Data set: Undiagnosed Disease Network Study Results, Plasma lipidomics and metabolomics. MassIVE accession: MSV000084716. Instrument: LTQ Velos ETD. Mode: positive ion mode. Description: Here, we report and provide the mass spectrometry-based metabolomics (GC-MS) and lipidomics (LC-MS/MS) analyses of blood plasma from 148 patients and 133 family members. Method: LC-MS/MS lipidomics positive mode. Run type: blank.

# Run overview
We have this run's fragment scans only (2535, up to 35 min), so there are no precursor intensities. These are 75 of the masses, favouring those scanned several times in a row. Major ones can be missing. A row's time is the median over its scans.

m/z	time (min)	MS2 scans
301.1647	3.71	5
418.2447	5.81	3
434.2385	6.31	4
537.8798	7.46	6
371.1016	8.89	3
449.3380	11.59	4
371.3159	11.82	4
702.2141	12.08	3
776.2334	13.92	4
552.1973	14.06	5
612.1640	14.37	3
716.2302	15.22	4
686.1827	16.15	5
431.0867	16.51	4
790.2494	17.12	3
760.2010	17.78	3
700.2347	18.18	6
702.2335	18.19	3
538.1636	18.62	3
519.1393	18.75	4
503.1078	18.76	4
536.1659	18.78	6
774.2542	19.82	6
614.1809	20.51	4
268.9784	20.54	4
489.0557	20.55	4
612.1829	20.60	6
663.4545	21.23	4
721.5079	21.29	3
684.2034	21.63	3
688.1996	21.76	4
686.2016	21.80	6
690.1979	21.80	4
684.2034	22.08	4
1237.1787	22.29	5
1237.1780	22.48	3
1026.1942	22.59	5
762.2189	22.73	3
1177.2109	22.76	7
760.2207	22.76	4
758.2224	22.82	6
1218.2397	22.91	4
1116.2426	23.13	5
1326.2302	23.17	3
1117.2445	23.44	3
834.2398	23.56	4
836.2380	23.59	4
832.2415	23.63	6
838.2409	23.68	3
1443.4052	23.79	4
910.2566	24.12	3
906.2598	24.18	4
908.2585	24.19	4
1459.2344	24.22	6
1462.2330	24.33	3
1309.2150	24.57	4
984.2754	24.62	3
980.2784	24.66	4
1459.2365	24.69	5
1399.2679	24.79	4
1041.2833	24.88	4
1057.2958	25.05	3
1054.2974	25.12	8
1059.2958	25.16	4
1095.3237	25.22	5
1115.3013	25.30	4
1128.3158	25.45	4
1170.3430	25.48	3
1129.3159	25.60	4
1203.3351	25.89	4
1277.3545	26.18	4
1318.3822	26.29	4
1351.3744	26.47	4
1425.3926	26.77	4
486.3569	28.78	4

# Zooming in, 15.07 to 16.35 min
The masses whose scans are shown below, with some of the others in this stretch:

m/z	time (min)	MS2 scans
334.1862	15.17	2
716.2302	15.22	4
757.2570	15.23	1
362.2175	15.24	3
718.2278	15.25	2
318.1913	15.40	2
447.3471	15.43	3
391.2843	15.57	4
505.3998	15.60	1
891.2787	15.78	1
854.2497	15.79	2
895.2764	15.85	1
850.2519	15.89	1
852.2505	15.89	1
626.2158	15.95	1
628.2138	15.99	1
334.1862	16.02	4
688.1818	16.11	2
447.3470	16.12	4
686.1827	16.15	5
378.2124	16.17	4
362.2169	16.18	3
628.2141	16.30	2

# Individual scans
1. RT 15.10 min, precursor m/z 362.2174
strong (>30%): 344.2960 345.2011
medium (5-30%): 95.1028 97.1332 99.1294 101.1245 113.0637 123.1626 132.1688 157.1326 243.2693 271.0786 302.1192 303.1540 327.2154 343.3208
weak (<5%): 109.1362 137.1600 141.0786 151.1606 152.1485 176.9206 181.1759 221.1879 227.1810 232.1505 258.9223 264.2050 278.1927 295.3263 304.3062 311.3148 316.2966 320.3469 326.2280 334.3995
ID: Composition C17H32NO7+; not identified further. This scan alone may not settle the call.

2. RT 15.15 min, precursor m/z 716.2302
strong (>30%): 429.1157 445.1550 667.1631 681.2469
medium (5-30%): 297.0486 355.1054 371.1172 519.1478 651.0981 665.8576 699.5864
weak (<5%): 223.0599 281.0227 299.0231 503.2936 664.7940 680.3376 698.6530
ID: Likely siloxane background ion. This scan alone may not settle the call. (p = 0.93)

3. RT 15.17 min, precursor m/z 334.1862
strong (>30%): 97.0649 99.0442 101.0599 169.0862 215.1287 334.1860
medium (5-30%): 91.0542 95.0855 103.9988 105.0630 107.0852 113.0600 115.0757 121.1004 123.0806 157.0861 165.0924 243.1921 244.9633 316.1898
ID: Tentative composition C15H28NO7+. The call may need more than this one scan. (p = 0.58).
Annotated peaks:
91.0542 = C7H7+
95.0855 = C7H11+
97.0649 = C6H9O+
99.0442 = C5H7O2+
101.0599 = C5H9O2+
107.0852 = C8H11+
113.0600 = C6H9O2+
115.0757 = C6H11O2+
121.1004 = C9H13+
123.0806 = C8H11O+
157.0861 = C8H13O3+
169.0862 = C9H13O3+
215.1287 = C11H19O4+
334.1860 = C15H28NO7+ precursor

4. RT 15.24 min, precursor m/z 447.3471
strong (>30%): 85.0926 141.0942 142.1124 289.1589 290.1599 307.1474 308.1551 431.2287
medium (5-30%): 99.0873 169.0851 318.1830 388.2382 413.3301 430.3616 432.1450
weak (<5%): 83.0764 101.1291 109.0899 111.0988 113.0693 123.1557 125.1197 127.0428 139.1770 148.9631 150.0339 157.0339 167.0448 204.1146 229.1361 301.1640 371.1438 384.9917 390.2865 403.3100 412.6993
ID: Tentative composition C28H47O4+. Much of the strong signal is not assigned to this ion.

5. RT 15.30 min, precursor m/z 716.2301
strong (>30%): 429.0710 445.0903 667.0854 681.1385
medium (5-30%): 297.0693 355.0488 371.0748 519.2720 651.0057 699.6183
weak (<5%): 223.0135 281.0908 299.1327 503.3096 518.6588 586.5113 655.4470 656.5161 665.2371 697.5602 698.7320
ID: Likely siloxane background ion. This scan alone may not settle the call. (p = 0.93)

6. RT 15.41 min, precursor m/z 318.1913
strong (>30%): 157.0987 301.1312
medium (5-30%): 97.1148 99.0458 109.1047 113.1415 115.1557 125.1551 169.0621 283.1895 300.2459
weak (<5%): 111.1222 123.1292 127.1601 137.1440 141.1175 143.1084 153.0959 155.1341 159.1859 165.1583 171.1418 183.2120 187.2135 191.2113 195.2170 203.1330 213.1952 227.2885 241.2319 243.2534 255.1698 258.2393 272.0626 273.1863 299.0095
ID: Composition C15H28NO6+; not identified further. This scan alone may not settle the call. Much of the strong signal is not assigned to this ion.

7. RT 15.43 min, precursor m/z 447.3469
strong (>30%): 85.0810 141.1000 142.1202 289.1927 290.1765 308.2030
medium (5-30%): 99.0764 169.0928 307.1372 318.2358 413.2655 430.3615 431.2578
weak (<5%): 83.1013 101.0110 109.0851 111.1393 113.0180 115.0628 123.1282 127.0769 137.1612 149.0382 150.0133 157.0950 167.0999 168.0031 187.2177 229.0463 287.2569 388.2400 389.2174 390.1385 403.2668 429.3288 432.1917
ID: Tentative composition C28H47O4+. This scan alone may not settle the call. Much of the strong signal is not assigned to this ion.

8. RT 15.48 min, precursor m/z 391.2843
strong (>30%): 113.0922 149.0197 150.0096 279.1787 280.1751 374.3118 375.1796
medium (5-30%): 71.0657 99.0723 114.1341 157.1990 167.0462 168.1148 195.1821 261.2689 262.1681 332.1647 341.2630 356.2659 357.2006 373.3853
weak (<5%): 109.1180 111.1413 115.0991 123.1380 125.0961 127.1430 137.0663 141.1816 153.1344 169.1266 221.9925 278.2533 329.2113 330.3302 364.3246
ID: Tentative composition C24H39O4+. Much of the strong signal is not assigned to this ion.

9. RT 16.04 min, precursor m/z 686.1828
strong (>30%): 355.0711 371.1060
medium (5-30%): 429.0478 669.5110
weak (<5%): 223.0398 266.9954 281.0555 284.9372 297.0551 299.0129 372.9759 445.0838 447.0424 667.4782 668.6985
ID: Likely siloxane background ion. (p = 0.95)

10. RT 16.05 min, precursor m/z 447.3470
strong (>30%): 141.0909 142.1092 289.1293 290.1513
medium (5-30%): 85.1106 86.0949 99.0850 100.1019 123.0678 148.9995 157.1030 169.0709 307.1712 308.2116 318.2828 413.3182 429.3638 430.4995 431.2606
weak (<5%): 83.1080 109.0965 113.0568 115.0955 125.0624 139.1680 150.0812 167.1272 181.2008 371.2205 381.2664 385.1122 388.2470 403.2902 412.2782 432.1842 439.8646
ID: Tentative composition C28H47O4+. Much of the strong signal is not assigned to this ion.

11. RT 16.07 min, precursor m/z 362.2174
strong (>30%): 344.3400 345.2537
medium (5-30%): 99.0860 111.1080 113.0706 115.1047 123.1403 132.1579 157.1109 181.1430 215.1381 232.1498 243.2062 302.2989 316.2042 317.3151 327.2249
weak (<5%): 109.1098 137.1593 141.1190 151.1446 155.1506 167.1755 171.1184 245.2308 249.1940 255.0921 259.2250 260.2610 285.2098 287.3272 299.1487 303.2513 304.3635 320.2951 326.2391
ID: Composition C17H32NO7+; not identified further. This scan alone may not settle the call.

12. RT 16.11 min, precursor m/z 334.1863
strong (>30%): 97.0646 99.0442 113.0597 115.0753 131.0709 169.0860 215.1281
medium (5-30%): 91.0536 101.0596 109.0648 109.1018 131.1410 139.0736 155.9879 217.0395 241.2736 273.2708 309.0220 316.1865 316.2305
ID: Tentative composition C15H28NO7+. The call may need more than this one scan. (p = 0.81).
Annotated peaks:
91.0536 = C7H7+
97.0646 = C6H9O+
99.0442 = C5H7O2+
101.0596 = C5H9O2+
109.0648 = C7H9O+
109.1018 = C8H13+
113.0597 = C6H9O2+
115.0753 = C6H11O2+
131.0709 = C6H11O3+
169.0860 = C9H13O3+
215.1281 = C11H19O4+

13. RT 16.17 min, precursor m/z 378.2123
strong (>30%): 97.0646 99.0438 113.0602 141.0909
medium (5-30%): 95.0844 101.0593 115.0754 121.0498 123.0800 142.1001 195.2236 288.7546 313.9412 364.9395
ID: Tentative composition C17H32NO8+. This scan alone may not settle the call. (p = 0.74).
Annotated peaks:
97.0646 = C6H9O+
99.0438 = C5H7O2+
101.0593 = C5H9O2+
113.0602 = C6H9O2+
115.0754 = C6H11O2+
121.0498 = C4H9O4+
123.0800 = C8H11O+
141.0909 = C8H13O2+

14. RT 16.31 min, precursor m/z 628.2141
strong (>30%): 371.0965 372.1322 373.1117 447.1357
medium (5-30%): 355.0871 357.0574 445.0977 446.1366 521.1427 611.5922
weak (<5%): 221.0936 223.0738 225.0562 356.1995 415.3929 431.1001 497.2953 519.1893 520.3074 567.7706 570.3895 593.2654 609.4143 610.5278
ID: Likely siloxane background ion. This scan alone may not settle the call. (p = 0.93)

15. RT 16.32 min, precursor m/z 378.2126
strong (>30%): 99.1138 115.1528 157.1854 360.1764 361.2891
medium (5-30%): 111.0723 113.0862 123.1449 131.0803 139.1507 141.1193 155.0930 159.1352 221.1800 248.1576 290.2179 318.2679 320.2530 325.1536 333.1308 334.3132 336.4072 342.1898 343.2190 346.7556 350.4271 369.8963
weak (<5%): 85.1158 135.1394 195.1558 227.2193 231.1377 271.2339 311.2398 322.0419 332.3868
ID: Tentative composition C17H32NO8+. This scan alone may not settle the call.

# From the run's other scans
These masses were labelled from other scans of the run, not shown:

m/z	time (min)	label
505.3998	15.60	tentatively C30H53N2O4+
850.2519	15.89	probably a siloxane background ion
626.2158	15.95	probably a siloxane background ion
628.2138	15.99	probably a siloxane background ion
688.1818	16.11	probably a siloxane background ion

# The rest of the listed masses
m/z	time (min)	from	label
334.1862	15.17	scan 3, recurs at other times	tentatively C15H28NO7+ (perhaps background, or a peak's tail)
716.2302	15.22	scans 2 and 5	probably a siloxane background ion
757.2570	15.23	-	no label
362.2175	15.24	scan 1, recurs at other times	probably C17H32NO7+ (perhaps background, or a peak's tail)
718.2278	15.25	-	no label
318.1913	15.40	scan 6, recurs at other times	probably C15H28NO6+ (the spectrum may be mixed) (perhaps background, or a peak's tail)
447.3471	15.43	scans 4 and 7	tentatively C28H47O4+ (the spectrum may be mixed)
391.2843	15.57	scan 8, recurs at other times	tentatively C24H39O4+ (the spectrum may be mixed) (perhaps background, or a peak's tail)
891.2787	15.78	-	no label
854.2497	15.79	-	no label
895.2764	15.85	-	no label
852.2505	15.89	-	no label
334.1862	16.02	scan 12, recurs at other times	tentatively C15H28NO7+ (perhaps background, or a peak's tail)
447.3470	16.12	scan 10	tentatively C28H47O4+ (the spectrum may be mixed)
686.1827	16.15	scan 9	probably a siloxane background ion
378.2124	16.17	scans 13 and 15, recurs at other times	tentatively C17H32NO8+ (perhaps background, or a peak's tail)
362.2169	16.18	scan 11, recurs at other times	probably C17H32NO7+ (perhaps background, or a peak's tail)
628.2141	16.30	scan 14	probably a siloxane background ion